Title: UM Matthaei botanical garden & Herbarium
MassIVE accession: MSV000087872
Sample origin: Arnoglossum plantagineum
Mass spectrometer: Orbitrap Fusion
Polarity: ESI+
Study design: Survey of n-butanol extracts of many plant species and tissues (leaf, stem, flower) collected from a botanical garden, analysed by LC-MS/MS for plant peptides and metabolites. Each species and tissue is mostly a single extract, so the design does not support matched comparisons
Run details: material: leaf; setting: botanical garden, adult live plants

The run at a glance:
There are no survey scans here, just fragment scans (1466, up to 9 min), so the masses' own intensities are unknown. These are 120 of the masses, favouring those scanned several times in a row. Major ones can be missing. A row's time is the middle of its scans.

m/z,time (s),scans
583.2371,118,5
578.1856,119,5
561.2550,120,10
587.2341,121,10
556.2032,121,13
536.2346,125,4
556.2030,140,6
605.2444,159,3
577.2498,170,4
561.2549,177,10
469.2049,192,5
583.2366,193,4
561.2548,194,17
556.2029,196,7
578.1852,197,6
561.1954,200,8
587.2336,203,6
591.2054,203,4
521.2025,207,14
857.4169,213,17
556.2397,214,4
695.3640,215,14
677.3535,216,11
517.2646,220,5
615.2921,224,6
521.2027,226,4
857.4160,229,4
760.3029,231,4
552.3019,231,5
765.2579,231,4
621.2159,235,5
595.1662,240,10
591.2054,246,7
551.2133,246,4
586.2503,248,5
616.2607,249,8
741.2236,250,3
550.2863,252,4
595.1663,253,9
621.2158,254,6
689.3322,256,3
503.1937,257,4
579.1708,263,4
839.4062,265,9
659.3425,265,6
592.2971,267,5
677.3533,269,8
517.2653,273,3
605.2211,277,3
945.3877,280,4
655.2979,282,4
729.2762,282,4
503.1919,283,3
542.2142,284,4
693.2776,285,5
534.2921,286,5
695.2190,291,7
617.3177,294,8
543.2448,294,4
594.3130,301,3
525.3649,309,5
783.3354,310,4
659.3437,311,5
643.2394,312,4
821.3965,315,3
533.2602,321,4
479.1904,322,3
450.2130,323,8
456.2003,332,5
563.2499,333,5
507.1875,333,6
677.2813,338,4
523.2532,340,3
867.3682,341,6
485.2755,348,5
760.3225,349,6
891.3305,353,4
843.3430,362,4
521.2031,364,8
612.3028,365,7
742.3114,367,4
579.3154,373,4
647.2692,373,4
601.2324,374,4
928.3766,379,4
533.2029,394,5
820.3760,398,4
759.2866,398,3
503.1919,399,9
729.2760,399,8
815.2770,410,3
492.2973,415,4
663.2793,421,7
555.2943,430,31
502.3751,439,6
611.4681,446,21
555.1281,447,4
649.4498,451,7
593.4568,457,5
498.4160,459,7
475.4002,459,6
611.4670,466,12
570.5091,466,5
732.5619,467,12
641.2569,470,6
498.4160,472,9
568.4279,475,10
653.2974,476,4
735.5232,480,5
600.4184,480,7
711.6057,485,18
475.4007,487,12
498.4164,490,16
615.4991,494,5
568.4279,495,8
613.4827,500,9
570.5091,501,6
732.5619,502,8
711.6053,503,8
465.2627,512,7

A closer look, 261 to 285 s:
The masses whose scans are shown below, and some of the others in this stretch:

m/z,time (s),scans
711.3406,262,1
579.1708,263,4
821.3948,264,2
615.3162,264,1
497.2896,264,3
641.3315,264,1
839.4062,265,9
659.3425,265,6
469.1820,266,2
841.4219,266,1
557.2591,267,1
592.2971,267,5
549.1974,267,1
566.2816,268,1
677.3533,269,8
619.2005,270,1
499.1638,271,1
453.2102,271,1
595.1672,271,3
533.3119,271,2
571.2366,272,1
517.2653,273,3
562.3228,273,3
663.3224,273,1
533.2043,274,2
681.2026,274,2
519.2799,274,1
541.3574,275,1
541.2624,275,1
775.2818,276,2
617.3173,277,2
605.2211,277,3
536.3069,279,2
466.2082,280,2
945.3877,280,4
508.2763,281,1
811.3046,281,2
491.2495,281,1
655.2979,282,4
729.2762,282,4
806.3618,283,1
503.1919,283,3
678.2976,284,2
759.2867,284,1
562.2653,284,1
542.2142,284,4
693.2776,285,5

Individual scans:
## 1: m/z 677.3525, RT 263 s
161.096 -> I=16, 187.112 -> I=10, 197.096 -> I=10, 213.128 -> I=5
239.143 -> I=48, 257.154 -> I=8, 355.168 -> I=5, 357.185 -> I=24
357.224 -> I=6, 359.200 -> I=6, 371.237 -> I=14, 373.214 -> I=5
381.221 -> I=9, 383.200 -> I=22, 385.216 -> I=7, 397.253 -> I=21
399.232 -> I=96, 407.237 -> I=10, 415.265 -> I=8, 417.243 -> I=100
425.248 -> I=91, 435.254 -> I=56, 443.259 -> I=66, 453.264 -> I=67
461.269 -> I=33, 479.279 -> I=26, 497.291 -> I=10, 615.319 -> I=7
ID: Tentative composition C36H53O12+. This ion alone may not settle the call. Much of the strong signal is not assigned to this ion.

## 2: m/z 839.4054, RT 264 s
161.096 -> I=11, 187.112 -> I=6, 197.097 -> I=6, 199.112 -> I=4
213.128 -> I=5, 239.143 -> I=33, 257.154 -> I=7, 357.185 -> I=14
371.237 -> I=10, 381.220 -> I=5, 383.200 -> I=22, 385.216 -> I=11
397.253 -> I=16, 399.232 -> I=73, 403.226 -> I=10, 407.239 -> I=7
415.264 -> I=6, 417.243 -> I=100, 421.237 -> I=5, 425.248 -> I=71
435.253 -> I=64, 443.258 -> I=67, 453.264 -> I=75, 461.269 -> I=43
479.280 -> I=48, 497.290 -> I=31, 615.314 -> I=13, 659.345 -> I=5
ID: Likely formula C42H62O17 ([M+H]+, ion C42H63O17+). (p = 0.88) Class: Steroids and steroid derivatives.

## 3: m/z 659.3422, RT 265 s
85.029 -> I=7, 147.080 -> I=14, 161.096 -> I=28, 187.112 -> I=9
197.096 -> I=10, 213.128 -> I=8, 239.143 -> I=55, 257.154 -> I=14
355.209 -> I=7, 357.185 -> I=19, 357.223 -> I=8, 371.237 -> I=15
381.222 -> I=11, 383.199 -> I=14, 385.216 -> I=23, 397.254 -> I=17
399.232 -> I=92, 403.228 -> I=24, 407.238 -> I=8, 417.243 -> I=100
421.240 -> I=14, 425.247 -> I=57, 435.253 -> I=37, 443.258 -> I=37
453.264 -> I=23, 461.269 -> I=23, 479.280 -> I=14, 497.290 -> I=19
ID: Mass differences fit C6H10O5 to 497.290, C6H12O6 to 479.280. Likely formula C36H50O11 ([M+H]+, ion C36H51O11+). (p = 0.78)

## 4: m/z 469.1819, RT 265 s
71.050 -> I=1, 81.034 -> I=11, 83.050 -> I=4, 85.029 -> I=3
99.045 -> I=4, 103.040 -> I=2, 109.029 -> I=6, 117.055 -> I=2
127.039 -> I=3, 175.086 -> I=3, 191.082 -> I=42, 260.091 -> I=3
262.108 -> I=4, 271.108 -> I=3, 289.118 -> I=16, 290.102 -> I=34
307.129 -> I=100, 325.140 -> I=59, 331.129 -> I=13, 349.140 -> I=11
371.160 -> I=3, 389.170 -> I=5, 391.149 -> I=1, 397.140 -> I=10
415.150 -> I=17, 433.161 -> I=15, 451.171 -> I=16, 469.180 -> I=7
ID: Mass differences fit H2O to 451.171, 3 H2O to 415.150, C6H10O5 to 307.129, C6H12O6 to 289.118. Tentative composition C21H29N2O10+. (p = 0.85)

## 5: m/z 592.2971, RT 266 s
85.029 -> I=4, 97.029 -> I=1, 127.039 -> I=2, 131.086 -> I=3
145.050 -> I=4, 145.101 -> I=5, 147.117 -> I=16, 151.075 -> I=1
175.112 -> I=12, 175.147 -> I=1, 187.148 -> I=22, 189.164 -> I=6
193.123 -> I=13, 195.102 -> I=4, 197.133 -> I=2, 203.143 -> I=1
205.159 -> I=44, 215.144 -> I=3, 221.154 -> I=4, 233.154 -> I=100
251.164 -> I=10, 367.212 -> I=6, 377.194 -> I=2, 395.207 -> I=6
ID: Likely formula C27H42O13 ([M+NH4]+, ion C27H46NO13+). (p = 0.97)

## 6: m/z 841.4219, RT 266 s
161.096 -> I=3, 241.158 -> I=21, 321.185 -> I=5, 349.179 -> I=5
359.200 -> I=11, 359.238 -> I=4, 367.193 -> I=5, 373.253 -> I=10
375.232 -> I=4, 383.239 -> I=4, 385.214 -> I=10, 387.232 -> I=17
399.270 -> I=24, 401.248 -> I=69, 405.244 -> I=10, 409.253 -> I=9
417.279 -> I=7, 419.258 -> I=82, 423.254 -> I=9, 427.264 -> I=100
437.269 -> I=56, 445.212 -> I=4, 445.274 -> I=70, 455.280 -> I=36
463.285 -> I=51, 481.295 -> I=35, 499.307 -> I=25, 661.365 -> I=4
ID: Likely formula C42H64O17 ([M+H]+, ion C42H65O17+). (p = 0.80). Class: Steroids and steroid derivatives.
Chance of each structure for C42H64O17 [M+H]+:
- CC(C)(O)CCC(=O)C(C)(O)C1C(O)CC2(C)C3CC=C4C(C=C(OC5OC(CO)C(OC6OC(CO)C(O)C(O)C6O)C(O)C5O)C(=O)C4(C)C)C3(C)C(=O)CC12C 0.10
- CC(C)(CCC(=O)C(C)(O)C1C(O)CC2(C)C3CC=C4C(C=C(OC5OC(CO)C(O)C(O)C5O)C(=O)C4(C)C)C3(C)C(=O)CC12C)OC1OC(CO)C(O)C(O)C1O 0.05
- CC(C)(O)CCC(=O)C(C)(O)C1C(O)CC2(C)C3CC=C4C(C=C(OC5OC(CO)C(O)C(O)C5OC5OC(CO)C(O)C(O)C5O)C(=O)C4(C)C)C3(C)C(=O)CC12C 0.03
- something else 0.82

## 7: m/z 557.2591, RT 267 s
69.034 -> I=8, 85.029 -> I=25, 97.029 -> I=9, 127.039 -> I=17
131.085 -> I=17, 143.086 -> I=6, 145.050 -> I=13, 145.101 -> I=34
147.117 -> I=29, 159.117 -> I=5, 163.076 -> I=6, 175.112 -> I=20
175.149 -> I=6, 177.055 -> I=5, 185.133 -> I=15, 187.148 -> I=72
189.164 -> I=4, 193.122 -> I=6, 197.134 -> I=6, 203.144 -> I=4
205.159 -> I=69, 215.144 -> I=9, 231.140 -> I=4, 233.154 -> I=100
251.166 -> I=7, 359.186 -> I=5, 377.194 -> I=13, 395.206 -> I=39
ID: Ion formula C27H41O12+; adduct and structure open. (p = 0.98)

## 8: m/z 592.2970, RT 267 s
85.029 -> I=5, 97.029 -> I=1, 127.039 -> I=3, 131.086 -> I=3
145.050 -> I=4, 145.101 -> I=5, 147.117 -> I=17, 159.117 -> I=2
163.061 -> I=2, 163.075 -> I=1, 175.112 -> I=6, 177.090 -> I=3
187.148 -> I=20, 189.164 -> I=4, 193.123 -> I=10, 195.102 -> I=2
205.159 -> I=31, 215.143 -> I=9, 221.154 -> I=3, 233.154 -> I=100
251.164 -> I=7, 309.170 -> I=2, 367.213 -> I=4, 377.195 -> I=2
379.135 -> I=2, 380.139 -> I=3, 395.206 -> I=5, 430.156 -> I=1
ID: Likely formula C27H42O13 ([M+NH4]+, ion C27H46NO13+). (p = 0.98)

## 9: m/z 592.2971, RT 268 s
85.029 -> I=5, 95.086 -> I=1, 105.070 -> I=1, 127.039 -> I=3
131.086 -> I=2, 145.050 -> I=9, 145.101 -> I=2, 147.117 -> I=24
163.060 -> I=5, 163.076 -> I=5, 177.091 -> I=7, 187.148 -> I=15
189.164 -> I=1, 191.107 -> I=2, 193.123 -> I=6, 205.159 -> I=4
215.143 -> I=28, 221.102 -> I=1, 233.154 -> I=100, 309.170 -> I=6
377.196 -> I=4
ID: Likely formula C27H42O13 ([M+NH4]+, ion C27H46NO13+). (p = 0.98)

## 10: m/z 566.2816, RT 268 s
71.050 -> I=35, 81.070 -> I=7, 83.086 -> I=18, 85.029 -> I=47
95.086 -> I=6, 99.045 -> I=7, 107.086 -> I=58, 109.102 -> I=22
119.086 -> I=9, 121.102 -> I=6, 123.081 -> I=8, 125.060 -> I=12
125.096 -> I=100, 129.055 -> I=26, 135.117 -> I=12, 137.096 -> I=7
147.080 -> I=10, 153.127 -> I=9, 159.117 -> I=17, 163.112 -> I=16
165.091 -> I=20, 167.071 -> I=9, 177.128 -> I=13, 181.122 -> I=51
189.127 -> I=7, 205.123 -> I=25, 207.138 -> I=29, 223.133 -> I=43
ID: Likely formula C25H40O13 ([M+NH4]+, ion C25H44NO13+). (p = 0.97)

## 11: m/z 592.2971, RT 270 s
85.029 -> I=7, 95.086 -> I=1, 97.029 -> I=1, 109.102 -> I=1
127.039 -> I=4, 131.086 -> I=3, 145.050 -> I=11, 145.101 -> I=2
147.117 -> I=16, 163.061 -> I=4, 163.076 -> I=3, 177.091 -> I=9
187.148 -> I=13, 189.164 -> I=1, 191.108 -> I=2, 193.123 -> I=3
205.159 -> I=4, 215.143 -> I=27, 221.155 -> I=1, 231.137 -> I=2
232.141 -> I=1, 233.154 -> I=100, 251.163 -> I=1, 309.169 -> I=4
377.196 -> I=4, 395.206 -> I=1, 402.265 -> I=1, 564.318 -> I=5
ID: Likely formula C27H42O13 ([M+NH4]+, ion C27H46NO13+). (p = 0.98)

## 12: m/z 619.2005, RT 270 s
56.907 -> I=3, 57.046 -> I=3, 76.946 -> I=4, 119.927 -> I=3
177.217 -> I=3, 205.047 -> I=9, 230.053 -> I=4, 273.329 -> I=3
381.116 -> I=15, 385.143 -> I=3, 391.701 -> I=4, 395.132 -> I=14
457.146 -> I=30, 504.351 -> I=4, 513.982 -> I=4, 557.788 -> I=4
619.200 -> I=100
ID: Mass differences fit C6H10O5 to 457.146. Tentative composition C30H35O14+. This scan alone may not settle the call.

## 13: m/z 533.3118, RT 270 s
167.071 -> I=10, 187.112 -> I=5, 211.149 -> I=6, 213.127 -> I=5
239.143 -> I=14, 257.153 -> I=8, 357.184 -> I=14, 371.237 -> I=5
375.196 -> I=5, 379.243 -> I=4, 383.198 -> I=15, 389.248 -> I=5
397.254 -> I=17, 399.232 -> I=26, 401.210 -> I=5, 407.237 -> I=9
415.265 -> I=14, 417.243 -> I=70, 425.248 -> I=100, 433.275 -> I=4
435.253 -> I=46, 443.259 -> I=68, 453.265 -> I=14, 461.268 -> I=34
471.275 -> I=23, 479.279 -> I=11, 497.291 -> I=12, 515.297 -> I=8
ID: Mass differences fit 2 H2O to 497.291, 3 H2O to 479.279. Tentative composition C30H45O8+. (p = 0.65)

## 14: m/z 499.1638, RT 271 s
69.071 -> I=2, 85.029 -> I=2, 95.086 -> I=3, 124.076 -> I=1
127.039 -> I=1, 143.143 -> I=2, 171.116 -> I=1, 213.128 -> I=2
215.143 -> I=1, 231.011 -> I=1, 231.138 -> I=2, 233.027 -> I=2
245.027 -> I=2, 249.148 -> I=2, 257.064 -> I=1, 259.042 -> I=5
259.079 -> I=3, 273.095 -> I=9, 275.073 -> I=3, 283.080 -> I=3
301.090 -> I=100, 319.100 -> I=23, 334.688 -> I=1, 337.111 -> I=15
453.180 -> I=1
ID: Mass differences fit C6H10O5 to 337.111, C6H12O6 to 319.100. Candidate ion formulas, none certain: C23H31O10S+ 0.34.

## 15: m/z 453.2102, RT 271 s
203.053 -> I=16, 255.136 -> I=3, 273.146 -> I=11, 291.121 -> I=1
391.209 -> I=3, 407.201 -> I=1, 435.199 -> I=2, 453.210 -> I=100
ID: Likely formula C21H34O9 ([M+Na]+, ion C21H34NaO9+). (p = 0.96) Class: Prenol lipids.

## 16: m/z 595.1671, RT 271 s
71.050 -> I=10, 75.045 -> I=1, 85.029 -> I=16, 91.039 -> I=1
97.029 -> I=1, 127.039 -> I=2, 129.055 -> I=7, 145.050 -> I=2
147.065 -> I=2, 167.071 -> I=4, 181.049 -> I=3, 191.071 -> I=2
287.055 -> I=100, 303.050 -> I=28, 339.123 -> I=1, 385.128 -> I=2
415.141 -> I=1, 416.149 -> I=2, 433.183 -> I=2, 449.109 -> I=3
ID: Ion formula C27H31O15+; adduct and structure open. (p = 1.00) Class: Flavonoids.

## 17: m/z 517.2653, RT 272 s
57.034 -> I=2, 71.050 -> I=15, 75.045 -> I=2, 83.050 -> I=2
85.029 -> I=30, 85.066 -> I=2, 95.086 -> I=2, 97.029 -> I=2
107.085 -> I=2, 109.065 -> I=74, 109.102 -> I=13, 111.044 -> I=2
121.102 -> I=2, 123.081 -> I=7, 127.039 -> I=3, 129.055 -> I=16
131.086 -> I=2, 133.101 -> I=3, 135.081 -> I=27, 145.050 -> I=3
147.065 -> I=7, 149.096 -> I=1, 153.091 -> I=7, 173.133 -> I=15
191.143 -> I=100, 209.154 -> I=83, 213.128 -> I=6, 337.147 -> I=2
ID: Ion formula C25H41O11+; adduct and structure open. (p = 0.98) Class: Fatty Acyls.

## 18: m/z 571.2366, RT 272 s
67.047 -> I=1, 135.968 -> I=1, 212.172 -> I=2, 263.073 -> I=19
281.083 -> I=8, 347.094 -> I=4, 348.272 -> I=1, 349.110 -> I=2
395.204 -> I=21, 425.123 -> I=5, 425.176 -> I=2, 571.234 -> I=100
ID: Appears at about the same time as scan 10, and the two masses fit one molecule, C25H40O13, as [M+NH4]+ there and [M+Na]+ here. The ion is then C25H40NaO13+.

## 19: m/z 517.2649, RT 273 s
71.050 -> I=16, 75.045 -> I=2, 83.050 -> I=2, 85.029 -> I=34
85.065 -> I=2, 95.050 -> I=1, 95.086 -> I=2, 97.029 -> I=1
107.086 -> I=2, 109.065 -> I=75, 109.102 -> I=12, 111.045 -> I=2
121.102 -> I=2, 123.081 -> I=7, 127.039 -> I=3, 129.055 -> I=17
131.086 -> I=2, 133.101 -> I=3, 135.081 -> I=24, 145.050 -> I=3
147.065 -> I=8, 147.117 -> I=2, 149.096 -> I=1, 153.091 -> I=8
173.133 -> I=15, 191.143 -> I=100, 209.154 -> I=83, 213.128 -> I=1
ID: Ion formula C25H41O11+; adduct and structure open. (p = 0.98)

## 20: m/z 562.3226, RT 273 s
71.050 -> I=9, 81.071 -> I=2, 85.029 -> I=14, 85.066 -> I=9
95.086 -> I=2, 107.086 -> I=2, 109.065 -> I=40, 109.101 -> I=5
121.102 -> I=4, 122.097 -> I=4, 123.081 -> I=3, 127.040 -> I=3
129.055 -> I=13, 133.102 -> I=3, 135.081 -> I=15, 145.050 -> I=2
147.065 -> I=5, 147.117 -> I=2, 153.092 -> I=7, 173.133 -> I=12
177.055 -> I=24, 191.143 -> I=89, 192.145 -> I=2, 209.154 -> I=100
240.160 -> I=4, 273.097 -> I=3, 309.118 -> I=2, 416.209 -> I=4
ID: By mass alone: 173.133 C13H17+, 135.081 C9H11O+, 129.055 C6H9O3+, 109.065 C7H9O+, 85.029 C4H5O2+. Candidate ion formulas, none certain: C27H48NO11+ 0.79.

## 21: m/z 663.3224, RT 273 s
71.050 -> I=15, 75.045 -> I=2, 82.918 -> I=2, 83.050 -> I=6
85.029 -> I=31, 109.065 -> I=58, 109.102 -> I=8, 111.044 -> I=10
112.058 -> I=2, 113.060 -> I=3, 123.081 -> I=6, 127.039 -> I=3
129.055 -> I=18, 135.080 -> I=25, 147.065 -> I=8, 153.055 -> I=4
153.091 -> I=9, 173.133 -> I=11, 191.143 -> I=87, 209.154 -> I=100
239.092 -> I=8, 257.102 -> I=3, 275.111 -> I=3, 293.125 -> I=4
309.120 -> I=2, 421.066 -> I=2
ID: Tentative composition C31H51O15+. This ion alone may not settle the call. (p = 0.65)

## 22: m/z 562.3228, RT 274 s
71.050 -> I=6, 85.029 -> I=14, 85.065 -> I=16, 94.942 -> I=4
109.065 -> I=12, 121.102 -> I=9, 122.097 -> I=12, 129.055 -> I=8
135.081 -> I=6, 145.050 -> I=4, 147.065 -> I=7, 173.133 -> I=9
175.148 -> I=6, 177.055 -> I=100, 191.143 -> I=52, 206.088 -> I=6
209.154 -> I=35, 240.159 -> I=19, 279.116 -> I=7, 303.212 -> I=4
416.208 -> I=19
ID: Likely formula C27H44O11 ([M+NH4]+, ion C27H48NO11+). (p = 0.94)

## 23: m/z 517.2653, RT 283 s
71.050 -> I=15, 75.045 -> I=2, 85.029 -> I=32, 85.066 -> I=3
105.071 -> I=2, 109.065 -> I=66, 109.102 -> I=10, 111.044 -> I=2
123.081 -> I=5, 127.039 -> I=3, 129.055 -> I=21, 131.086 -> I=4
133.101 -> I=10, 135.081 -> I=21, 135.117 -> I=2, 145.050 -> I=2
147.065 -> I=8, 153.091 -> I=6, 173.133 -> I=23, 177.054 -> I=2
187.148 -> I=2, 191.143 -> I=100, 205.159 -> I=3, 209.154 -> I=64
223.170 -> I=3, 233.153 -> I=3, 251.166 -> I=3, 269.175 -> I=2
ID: Ion formula C25H41O11+; adduct and structure open. (p = 0.98) Class: Fatty Acyls.

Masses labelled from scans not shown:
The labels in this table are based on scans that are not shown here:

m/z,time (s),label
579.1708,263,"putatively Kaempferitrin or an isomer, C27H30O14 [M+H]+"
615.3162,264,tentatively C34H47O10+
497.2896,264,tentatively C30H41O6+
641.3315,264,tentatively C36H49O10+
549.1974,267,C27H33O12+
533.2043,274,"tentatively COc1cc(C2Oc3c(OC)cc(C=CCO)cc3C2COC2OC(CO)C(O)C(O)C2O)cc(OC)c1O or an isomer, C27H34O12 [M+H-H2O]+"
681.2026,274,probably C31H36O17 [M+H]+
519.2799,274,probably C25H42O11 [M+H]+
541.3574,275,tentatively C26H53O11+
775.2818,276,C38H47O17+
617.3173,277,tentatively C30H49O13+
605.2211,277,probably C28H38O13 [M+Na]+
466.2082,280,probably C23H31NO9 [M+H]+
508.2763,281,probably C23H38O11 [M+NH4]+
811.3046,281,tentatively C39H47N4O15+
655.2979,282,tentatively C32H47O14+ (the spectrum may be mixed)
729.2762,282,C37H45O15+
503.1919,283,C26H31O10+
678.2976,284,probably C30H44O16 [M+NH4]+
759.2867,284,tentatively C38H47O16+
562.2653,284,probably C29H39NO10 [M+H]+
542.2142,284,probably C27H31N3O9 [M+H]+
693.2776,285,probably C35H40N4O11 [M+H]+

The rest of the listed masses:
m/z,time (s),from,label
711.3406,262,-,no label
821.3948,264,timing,probably [M+H-H2O]+ of the molecule that gives 839.4062 (C42H62O17)
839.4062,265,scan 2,probably C42H62O17 [M+H]+
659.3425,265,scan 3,probably C36H50O11 [M+H]+
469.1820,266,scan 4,tentatively C21H29N2O10+
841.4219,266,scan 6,probably C42H64O17 [M+H]+
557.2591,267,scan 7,C27H41O12+
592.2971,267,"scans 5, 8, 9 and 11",probably C27H42O13 [M+NH4]+
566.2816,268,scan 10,probably C25H40O13 [M+NH4]+
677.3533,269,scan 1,tentatively C36H53O12+ (the spectrum may be mixed)
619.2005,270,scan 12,tentatively C30H35O14+
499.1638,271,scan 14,no label
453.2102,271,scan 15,probably C21H34O9 [M+Na]+
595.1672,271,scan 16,C27H31O15+
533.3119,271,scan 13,tentatively C30H45O8+
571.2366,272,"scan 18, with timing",probably [M+Na]+ of the molecule that gives 566.2816 (C25H40O13)
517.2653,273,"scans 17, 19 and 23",C25H41O11+
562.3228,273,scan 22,probably C27H44O11 [M+NH4]+
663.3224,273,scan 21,tentatively C31H51O15+
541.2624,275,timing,probably [M+Na]+ of the molecule that gives 519.2799 (C25H42O11)
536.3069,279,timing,probably [M+NH4]+ of the molecule that gives 519.2799 (C25H42O11)
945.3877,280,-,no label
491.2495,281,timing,probably [M+H]+ of the molecule that gives 508.2763 (C23H38O11)
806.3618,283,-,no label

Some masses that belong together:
- At 265 s, 2 masses probably come from one molecule, C42H62O17: 839.4062 [M+H]+ and 821.3948 [M+H-H2O]+.
- At 268 s, 2 masses probably come from one molecule, C25H40O13: 566.2816 [M+NH4]+ and 571.2366 [M+Na]+.
- At 274 s, 3 masses probably come from one molecule, C25H42O11: 519.2799 [M+H]+, 541.2624 [M+Na]+ and 536.3069 [M+NH4]+.
- At 281 s, 2 masses probably come from one molecule, C23H38O11: 508.2763 [M+NH4]+ and 491.2495 [M+H]+.